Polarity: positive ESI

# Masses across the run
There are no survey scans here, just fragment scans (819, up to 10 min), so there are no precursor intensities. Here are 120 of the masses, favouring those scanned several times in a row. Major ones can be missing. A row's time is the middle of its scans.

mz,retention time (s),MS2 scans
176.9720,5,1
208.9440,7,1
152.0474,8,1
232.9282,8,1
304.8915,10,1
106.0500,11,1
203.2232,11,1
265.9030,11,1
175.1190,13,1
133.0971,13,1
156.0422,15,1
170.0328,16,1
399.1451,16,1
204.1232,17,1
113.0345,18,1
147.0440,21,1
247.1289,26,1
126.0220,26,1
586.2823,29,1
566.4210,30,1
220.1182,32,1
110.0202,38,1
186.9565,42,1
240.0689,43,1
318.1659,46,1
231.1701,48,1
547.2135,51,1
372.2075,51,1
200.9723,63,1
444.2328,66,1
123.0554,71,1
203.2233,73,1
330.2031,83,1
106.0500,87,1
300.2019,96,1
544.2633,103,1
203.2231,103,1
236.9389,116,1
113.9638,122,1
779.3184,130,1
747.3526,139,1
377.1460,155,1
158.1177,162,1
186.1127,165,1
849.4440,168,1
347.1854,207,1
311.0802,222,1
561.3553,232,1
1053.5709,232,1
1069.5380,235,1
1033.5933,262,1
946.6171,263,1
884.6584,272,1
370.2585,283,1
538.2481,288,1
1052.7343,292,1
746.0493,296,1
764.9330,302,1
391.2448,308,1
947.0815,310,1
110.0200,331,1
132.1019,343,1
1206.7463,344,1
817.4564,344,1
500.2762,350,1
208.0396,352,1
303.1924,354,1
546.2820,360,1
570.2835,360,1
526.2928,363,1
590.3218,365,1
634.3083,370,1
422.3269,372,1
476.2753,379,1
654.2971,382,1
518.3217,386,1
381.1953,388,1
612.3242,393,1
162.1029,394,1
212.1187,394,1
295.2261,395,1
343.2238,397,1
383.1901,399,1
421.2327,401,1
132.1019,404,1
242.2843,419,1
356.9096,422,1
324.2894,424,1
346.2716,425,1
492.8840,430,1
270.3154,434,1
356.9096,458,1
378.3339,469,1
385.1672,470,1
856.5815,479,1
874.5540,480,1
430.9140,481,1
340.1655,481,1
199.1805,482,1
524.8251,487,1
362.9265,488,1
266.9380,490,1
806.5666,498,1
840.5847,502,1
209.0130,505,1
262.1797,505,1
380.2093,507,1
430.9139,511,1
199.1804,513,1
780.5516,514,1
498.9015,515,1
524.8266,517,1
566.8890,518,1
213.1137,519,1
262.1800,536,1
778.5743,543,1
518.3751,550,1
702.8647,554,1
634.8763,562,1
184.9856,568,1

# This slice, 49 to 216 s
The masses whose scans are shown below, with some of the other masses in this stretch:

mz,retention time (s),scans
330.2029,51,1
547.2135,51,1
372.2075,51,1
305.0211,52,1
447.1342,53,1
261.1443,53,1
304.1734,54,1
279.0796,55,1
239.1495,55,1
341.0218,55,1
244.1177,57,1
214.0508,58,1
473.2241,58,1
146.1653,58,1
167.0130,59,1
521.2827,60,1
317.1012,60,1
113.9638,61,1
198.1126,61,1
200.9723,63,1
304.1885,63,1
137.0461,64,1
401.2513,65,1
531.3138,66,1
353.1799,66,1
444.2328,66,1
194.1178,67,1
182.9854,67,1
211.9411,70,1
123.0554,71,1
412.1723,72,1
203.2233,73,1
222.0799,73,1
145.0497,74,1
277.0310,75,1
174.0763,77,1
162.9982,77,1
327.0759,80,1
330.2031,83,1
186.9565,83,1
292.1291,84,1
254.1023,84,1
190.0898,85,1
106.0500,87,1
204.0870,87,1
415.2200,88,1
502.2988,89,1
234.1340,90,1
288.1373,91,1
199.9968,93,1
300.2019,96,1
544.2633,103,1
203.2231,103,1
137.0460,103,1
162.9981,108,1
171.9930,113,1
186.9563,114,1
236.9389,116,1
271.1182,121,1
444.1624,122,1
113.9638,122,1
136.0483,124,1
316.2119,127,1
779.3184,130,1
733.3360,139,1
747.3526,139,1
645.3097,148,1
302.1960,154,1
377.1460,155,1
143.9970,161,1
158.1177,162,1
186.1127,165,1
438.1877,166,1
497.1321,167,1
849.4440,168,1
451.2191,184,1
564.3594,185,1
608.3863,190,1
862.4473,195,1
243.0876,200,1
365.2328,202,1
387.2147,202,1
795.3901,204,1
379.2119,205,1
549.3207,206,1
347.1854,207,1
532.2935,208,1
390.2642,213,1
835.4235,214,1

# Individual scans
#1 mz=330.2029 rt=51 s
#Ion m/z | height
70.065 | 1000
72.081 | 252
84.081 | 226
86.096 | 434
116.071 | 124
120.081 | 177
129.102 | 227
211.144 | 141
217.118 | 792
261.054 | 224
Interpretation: Tentatively Ile-Pro-Thr, CCC(C)C(N)C(=O)N1CCCC1C(=O)NC(C(=O)O)C(C)O or a related isomer (C15H27N3O5, [M+H]+). (p = 0.58). Class: Carboxylic acids and derivatives.
Peaks: 217.118 = C9H17N2O4+; 211.144 = C11H19N2O2+; 129.102 = C6H13N2O+; 120.081 = C8H10N+; 116.071 = C5H10NO2+; 86.096 = C5H12N+; 84.081 = C5H10N+; 72.081 = C4H10N+; 70.065 = C4H8N+

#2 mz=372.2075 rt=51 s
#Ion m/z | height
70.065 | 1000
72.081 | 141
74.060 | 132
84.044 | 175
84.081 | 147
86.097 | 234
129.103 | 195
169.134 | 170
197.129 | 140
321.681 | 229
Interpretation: Low-mass fragments fit 169.134 C9H17N2O+, 129.103 C6H13N2O+, 86.097 C5H12N+, 84.081 C5H10N+, 84.044 C4H6NO+, 74.060 C3H8NO+, 72.081 C4H10N+, 70.065 C4H8N+.

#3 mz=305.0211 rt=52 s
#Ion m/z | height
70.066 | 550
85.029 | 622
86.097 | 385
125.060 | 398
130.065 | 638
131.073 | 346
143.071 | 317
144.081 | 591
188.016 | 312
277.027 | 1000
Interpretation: Reads as iron adduct ion (FeC12H13N2O4+). This scan alone may not settle the call. (p = 0.68)

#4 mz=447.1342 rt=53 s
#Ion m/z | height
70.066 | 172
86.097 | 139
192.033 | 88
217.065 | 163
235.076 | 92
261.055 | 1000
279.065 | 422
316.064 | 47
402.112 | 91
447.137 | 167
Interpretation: Tentative formulas, best first: C20H23N4O6S+, score 0.51. Top candidate: [M+H]+ of C20H22N4O6S. Under C20H23N4O6S+: peaks explained: 402.112 C19H20N3O5S+, 316.064 C16H14NO4S+, 192.033 C6H10NO4S+, 86.097 C5H12N+, 70.066 C4H8N+.

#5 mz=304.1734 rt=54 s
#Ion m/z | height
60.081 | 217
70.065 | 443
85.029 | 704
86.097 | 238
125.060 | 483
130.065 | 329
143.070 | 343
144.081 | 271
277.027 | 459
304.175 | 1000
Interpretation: C14H26NO6+; most likely C14H25NO6 as [M+H]+. No structure assigned. (p = 0.86).
Peaks: 304.175 = C14H26NO6+ precursor; 144.081 = C10H10N+; 143.070 = C7H11O3+; 130.065 = C9H8N+; 125.060 = C7H9O2+; 86.097 = C5H12N+; 85.029 = C4H5O2+; 70.065 = C4H8N+; 60.081 = C3H10N+

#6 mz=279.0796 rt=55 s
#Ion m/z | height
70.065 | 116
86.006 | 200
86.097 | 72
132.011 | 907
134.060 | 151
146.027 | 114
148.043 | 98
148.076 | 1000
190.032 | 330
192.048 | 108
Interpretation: [M+H]+ of C13H14N2O3S; best candidate, uncertain: O=C(O)C1CSC(Cc2c[nH]c3ccc(O)cc23)N1. (p = 0.66).
Peaks: 192.048 = C10H10NOS+ loss of C3H5NO2; 190.032 = C10H8NOS+ loss of C3H7NO2; 148.076 = C9H10NO+; 148.043 = C5H10NO2S+; 146.027 = C5H8NO2S+; 134.060 = C8H8NO+; 132.011 = C4H6NO2S+; 86.006 = C3H4NS+; 70.065 = C4H8N+
Ranked candidates for C13H14N2O3S [M+H]+: 0.66 O=C(O)C1CSC(Cc2c[nH]c3ccc(O)cc23)N1; 0.34 none of these

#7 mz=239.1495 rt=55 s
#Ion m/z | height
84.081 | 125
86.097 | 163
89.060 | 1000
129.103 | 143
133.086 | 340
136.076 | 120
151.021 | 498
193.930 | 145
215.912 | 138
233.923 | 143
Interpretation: Low-mass fragments fit 136.076 C8H10NO+, 129.103 C6H13N2O+, 89.060 C4H9O2+, 86.097 C5H12N+, 84.081 C5H10N+.

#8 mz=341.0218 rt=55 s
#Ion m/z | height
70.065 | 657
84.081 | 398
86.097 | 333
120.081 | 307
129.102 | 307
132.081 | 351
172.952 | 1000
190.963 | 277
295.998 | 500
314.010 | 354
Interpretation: Low-mass fragments fit 132.081 C9H10N+, 129.102 C6H13N2O+, 120.081 C8H10N+, 86.097 C5H12N+, 84.081 C5H10N+, 70.065 C4H8N+.

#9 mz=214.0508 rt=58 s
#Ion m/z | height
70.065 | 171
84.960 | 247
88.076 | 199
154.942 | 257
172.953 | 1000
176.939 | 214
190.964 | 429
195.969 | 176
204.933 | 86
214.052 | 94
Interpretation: Composition C7H13NNaO3S+; not identified further. Another ion of the same compound would help confirm this. Much of the strong signal is not assigned to this ion.

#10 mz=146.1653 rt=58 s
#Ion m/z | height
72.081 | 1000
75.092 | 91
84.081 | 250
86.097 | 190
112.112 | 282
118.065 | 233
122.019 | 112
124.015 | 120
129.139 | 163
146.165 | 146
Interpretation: Likely spermidine, NCCCCNCCCN (C7H19N3, [M+H]+). (p = 0.81). Class: Organonitrogen compounds. This scan alone may not settle the call.
Peaks: 146.165 = C7H20N3+ precursor; 129.139 = C7H17N2+ loss of NH3; 86.097 = C5H12N+ loss of C2H8N2; 75.092 = C3H11N2+ loss of C4H9N; 72.081 = C4H10N+ (piece *CCCCN)
Ranked candidates for C7H19N3 [M+H]+: 0.81 spermidine, NCCCCNCCCN; 0.19 none of these

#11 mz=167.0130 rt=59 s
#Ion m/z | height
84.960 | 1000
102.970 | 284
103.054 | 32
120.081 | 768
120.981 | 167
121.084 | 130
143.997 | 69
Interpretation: Reads as calcium adduct ion (CaC5H7N2O2+). (p = 0.86)

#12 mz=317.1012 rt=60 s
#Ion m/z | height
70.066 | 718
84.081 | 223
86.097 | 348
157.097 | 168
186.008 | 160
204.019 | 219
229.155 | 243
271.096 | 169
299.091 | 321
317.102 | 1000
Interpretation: Mass differences fit H2O to 299.091, CH2O2 to 271.096. Low-mass fragments fit 157.097 C7H13N2O2+, 86.097 C5H12N+, 84.081 C5H10N+, 70.066 C4H8N+. Tentative formulas, best first: C12H18ClN4O4+, score 0.20.

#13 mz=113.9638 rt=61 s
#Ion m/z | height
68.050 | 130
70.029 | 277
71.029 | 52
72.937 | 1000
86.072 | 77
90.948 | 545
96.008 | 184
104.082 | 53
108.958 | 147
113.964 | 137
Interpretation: Reads as iron adduct ion (FeC2H4NO+). (p = 0.97)

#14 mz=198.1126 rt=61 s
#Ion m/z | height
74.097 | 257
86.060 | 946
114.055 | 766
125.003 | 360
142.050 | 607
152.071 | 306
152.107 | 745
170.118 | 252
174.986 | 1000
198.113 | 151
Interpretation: Tentative composition C10H16NO3+. (p = 0.65).
Peaks: 198.113 = C10H16NO3+ precursor; 170.118 = C9H16NO2+ loss of CO; 152.107 = C9H14NO+ loss of CH2O2; 152.071 = C8H10NO2+ loss of C2H6O; 142.050 = C6H8NO3+ loss of C4H8; 114.055 = C5H8NO2+ loss of C5H8O; 86.060 = C4H8NO+; 74.097 = C4H12N+

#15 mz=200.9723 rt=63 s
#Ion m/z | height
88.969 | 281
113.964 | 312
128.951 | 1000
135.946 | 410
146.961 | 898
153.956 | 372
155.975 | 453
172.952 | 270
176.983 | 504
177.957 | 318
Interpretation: Reads as iron adduct ion (FeC5H7NO4+). This scan alone may not settle the call. (p = 0.95)

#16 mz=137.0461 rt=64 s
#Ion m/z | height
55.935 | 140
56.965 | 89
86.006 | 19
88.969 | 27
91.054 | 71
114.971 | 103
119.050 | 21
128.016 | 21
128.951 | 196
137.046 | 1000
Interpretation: Tentative composition C5H5N4O+. Possibly formed in the source.

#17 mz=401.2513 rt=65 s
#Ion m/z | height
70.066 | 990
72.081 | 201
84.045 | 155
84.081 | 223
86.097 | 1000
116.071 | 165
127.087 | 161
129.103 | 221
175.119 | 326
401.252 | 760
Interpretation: Tentative composition C17H33N6O5+. (p = 0.57).
Peaks: 401.252 = C17H33N6O5+ precursor; 175.119 = C6H15N4O2+; 129.103 = C6H13N2O+; 127.087 = C6H11N2O+; 116.071 = C5H10NO2+; 86.097 = C5H12N+; 84.081 = C5H10N+; 84.045 = C4H6NO+; 72.081 = C4H10N+; 70.066 = C4H8N+

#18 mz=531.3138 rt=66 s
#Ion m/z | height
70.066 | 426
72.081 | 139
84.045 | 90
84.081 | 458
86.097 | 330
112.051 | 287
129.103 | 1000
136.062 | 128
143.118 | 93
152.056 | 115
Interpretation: C23H43N6O8+; most likely C23H42N6O8 as [M+H]+. No structure assigned. (p = 0.88).
Peaks: 143.118 = C7H15N2O+; 136.062 = C5H6N5+; 129.103 = C6H13N2O+; 112.051 = C4H6N3O+; 86.097 = C5H12N+; 84.081 = C5H10N+; 84.045 = C4H6NO+; 72.081 = C4H10N+; 70.066 = C4H8N+

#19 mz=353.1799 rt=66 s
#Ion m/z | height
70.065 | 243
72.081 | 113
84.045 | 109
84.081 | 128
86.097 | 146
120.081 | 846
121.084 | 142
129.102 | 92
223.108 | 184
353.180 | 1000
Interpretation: C14H26N4NaO5+; most likely C14H26N4O5 as [M+Na]+. No structure assigned. Another ion of the same compound would help confirm this. (p = 0.81).
Peaks: 353.180 = C14H26N4NaO5+ precursor; 223.108 = C11H15N2O3+; 129.102 = C6H13N2O+; 120.081 = C8H10N+; 86.097 = C5H12N+; 84.081 = C5H10N+; 84.045 = C4H6NO+; 72.081 = C4H10N+; 70.065 = C4H8N+

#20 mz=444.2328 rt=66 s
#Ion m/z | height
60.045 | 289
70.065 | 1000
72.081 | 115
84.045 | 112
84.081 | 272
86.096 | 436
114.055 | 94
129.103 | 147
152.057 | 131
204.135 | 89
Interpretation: Low-mass fragments fit 129.103 C6H13N2O+, 114.055 C5H8NO2+, 86.096 C5H12N+, 84.081 C5H10N+, 84.045 C4H6NO+, 72.081 C4H10N+, 70.065 C4H8N+, 60.045 C2H6NO+.

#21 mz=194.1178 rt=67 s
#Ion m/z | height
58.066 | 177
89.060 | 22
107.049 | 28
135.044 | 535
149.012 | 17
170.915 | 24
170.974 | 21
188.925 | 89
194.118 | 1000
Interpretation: [M]+ of C11H16NO2; best candidate, uncertain: (4-carboxyphenyl)methyl-trimethylazanium, C[N+](C)(C)Cc1ccc(C(=O)O)cc1. (p = 0.56).
Peaks: 194.118 = C11H16NO2+ precursor; 135.044 = C8H7O2+ loss of C3H9N; 107.049 = C7H7O+ loss of C4H9NO; 58.066 = C3H8N+
Ranked candidates for C11H16NO2 [M]+: 0.56 (4-carboxyphenyl)methyl-trimethylazanium, C[N+](C)(C)Cc1ccc(C(=O)O)cc1; 0.06 (3-carboxyphenyl)methyl-trimethylazanium, C[N+](C)(C)Cc1cccc(C(=O)O)c1; 0.38 none of these

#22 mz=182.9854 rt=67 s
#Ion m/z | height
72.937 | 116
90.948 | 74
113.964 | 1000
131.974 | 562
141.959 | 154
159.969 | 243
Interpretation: Reads as inorganic or metal-containing ion. (p = 0.80)

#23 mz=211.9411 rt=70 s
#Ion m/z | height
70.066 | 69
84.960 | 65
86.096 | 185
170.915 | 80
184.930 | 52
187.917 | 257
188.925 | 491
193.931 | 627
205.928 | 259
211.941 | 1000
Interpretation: Reads as inorganic or metal-containing ion. (p = 0.80)

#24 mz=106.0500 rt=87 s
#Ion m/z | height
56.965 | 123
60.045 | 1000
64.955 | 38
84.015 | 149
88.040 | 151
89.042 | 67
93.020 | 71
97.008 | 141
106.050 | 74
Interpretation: [M+H]+ of C3H7NO3; best candidate, uncertain: SERINE, NC(CO)C(=O)O. (p = 0.53). Class: Carboxylic acids and derivatives. This scan alone may not settle the call.
Peaks: 106.050 = C3H8NO3+ precursor; 88.040 = C3H6NO2+ loss of H2O; 60.045 = C2H6NO+ loss of CH2O2
Ranked candidates for C3H7NO3 [M+H]+: 0.53 SERINE, NC(CO)C(=O)O; 0.05 Isoserine, NCC(O)C(=O)O; 0.03 [(1S)-1-carboxyethyl]-oxidoazanium, CC([NH2+][O-])C(=O)O; 0.39 none of these

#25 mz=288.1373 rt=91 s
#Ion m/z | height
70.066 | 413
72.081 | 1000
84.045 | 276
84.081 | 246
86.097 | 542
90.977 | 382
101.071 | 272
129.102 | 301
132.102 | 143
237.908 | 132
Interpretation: Low-mass fragments fit 132.102 C6H14NO2+, 129.102 C6H13N2O+, 101.071 C4H9N2O+, 86.097 C5H12N+, 84.081 C5H10N+, 84.045 C4H6NO+, 72.081 C4H10N+, 70.066 C4H8N+. Tentative formulas, best first: C12H22N3O3S+, score 0.44.

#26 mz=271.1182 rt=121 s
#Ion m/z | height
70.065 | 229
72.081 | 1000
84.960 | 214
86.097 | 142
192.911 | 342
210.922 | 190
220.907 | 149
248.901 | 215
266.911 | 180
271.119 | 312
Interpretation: Low-mass fragments fit 86.097 C5H12N+, 72.081 C4H10N+, 70.065 C4H8N+.

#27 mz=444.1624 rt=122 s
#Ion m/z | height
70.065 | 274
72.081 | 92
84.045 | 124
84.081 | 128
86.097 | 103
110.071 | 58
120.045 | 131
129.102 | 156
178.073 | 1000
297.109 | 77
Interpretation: [M+H]+ of C19H21N7O6; best candidate, uncertain: Dihydrofolic acid, Nc1nc(=O)c2c([nH]1)NCC(CNc1ccc(C(=O)NC(CCC(=O)O)C(=O)O)cc1)=N2. (p = 0.69). Class: Carboxylic acids and derivatives.
Peaks: 178.073 = C7H8N5O+; 129.102 = C6H13N2O+; 120.045 = C7H6NO+; 110.071 = C5H8N3+; 86.097 = C5H12N+; 84.081 = C5H10N+; 84.045 = C4H6NO+; 72.081 = C4H10N+; 70.065 = C4H8N+
Ranked candidates for C19H21N7O6 [M+H]+: 0.69 Dihydrofolic acid, Nc1nc(=O)c2c([nH]1)NCC(CNc1ccc(C(=O)NC(CCC(=O)O)C(=O)O)cc1)=N2; 0.31 none of these

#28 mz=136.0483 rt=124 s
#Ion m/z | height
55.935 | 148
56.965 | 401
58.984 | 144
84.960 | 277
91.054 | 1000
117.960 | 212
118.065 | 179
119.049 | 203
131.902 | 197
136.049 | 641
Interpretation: Tentative composition C4H7N3NaO+. Another ion of the same compound would help confirm this.

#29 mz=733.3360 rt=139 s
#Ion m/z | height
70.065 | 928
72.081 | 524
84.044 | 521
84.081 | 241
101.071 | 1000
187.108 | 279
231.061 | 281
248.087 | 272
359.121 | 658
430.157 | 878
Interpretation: Tentative composition C29H49N8O14+. (p = 0.66).
Peaks: 248.087 = C8H14N3O6+; 231.061 = C8H11N2O6+; 187.108 = C8H15N2O3+; 101.071 = C4H9N2O+; 84.081 = C5H10N+; 84.044 = C4H6NO+; 72.081 = C4H10N+; 70.065 = C4H8N+

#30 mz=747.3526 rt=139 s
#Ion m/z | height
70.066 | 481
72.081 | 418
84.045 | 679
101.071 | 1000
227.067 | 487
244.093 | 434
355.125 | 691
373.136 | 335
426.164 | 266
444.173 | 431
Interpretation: C30H51N8O14+; most likely C30H50N8O14 as [M+H]+. No structure assigned. (p = 0.71).
Peaks: 244.093 = C9H14N3O5+; 227.067 = C9H11N2O5+; 101.071 = C4H9N2O+; 84.045 = C4H6NO+; 72.081 = C4H10N+; 70.066 = C4H8N+

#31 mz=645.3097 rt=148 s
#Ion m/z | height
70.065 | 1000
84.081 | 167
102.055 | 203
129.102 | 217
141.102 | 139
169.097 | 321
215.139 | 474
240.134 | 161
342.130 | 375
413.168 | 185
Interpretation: C27H45N6O12+; most likely C27H44N6O12 as [M+H]+. No structure assigned. (p = 0.89). Class: Polypeptides.
Peaks: 342.130 = C14H20N3O7+; 240.134 = C11H18N3O3+; 215.139 = C10H19N2O3+; 169.097 = C8H13N2O2+; 141.102 = C7H13N2O+; 129.102 = C6H13N2O+; 102.055 = C4H8NO2+; 84.081 = C5H10N+; 70.065 = C4H8N+

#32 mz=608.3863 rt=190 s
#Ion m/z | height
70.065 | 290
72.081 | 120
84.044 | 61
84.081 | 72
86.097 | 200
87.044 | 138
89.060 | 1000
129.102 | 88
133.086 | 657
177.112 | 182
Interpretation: Tentative composition C26H58NO14+. (p = 0.78).
Peaks: 177.112 = C8H17O4+; 133.086 = C6H13O3+; 89.060 = C4H9O2+; 87.044 = C4H7O2+

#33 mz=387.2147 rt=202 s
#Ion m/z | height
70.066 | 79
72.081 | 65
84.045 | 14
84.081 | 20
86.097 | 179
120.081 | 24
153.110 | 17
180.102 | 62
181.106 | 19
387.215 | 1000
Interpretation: Low-mass fragments fit 120.081 C8H10N+, 86.097 C5H12N+, 84.081 C5H10N+, 84.045 C4H6NO+, 72.081 C4H10N+, 70.066 C4H8N+.

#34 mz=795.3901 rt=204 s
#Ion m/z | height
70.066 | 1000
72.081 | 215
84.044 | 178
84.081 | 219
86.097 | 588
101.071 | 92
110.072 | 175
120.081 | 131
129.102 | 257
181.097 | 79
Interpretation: Low-mass fragments fit 120.081 C8H10N+, 101.071 C4H9N2O+, 86.097 C5H12N+, 84.081 C5H10N+, 84.044 C4H6NO+, 72.081 C4H10N+, 70.066 C4H8N+.

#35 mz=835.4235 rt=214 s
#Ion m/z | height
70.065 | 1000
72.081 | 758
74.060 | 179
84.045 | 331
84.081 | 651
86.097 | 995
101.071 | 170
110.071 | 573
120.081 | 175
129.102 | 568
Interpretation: Low-mass fragments fit 129.102 C6H13N2O+, 120.081 C8H10N+, 110.071 C5H8N3+, 101.071 C4H9N2O+, 86.097 C5H12N+, 84.081 C5H10N+, 84.045 C4H6NO+, 74.060 C3H8NO+, 72.081 C4H10N+, 70.065 C4H8N+.

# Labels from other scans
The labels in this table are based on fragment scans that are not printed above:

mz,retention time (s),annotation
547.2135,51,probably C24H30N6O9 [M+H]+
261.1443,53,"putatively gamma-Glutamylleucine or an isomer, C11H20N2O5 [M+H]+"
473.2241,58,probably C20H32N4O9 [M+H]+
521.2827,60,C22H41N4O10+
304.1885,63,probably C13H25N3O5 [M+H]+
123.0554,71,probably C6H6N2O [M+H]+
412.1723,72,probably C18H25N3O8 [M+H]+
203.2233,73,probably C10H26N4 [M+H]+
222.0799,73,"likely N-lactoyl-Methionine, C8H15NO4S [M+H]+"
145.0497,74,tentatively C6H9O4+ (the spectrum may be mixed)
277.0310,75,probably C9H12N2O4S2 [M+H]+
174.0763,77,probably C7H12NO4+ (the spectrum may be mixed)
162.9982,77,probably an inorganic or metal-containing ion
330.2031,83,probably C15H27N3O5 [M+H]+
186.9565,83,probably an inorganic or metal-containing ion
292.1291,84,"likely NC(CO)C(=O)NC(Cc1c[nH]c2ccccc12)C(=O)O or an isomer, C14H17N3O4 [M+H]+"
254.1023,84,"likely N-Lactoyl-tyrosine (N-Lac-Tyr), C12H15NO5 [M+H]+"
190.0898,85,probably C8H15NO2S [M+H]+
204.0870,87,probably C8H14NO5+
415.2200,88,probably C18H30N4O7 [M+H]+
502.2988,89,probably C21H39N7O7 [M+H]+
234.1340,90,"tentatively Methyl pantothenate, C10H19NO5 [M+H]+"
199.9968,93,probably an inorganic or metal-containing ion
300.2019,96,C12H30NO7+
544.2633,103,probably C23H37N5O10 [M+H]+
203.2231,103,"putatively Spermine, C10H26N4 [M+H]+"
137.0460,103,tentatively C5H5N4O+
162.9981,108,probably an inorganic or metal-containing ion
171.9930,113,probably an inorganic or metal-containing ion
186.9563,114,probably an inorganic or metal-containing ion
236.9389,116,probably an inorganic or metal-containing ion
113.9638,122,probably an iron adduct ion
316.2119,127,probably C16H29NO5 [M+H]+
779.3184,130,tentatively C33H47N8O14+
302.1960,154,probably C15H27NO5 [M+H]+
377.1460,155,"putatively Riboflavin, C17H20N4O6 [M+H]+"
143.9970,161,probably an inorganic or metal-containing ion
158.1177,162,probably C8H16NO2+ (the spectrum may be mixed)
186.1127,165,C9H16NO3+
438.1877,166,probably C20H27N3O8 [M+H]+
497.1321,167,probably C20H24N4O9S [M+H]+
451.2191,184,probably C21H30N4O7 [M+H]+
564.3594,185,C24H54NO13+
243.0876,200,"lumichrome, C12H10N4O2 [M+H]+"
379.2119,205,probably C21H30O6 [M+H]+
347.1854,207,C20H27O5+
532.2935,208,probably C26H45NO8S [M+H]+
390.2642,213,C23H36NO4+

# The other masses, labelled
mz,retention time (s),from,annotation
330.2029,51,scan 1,"tentatively Ile-Pro-Thr or an isomer, C15H27N3O5 [M+H]+"
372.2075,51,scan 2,unknown
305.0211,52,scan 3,probably an iron adduct ion
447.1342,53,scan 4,unknown
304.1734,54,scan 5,probably C14H25NO6 [M+H]+
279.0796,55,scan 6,"tentatively O=C(O)C1CSC(Cc2c[nH]c3ccc(O)cc23)N1, C13H14N2O3S [M+H]+"
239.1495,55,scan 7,unknown
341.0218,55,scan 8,unknown
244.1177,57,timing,probably [M+H-NH3]+ of the molecule that gives 261.1443 (putatively gamma-Glutamylleucine or an isomer)
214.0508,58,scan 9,probably C7H13NNaO3S+ (the spectrum may be mixed)
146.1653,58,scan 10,"likely spermidine, C7H19N3 [M+H]+"
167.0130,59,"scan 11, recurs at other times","probably a calcium adduct ion (perhaps background, or a peak's tail)"
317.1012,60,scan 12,unknown
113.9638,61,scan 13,probably an iron adduct ion
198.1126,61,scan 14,tentatively C10H16NO3+
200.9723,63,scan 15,probably an iron adduct ion
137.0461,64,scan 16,tentatively C5H5N4O+
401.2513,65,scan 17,tentatively C17H33N6O5+
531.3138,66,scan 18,probably C23H42N6O8 [M+H]+
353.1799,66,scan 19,probably C14H26N4O5 [M+Na]+
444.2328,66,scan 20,unknown
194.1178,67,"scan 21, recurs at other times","tentatively (4-carboxyphenyl)methyl-trimethylazanium, C11H16NO2 [M]+, usually a lab contaminant (perhaps background, or a peak's tail)"
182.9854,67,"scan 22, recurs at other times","probably an inorganic or metal-containing ion (perhaps background, or a peak's tail)"
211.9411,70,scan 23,probably an inorganic or metal-containing ion
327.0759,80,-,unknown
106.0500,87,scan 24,"tentatively SERINE, C3H7NO3 [M+H]+"
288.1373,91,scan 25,unknown
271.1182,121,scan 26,unknown
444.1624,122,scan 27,"tentatively Dihydrofolic acid, C19H21N7O6 [M+H]+"
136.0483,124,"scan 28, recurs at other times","tentatively C4H7N3NaO+ (perhaps background, or a peak's tail)"
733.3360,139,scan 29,tentatively C29H49N8O14+
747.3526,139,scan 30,probably C30H50N8O14 [M+H]+
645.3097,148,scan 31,probably C27H44N6O12 [M+H]+
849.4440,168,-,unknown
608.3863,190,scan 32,tentatively C26H58NO14+
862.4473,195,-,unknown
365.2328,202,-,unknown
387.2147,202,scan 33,unknown
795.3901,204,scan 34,unknown
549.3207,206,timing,probably [M+NH4]+ of the molecule that gives 532.2935 (C26H45NO8S)
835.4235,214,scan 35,unknown

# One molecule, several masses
- At 53 s, 2 masses probably come from one molecule, putatively gamma-Glutamylleucine or an isomer (C11H20N2O5): 261.1443 [M+H]+ and 244.1177 [M+H-NH3]+.
- At 208 s, 2 masses probably come from one molecule, C26H45NO8S: 532.2935 [M+H]+ and 549.3207 [M+NH4]+.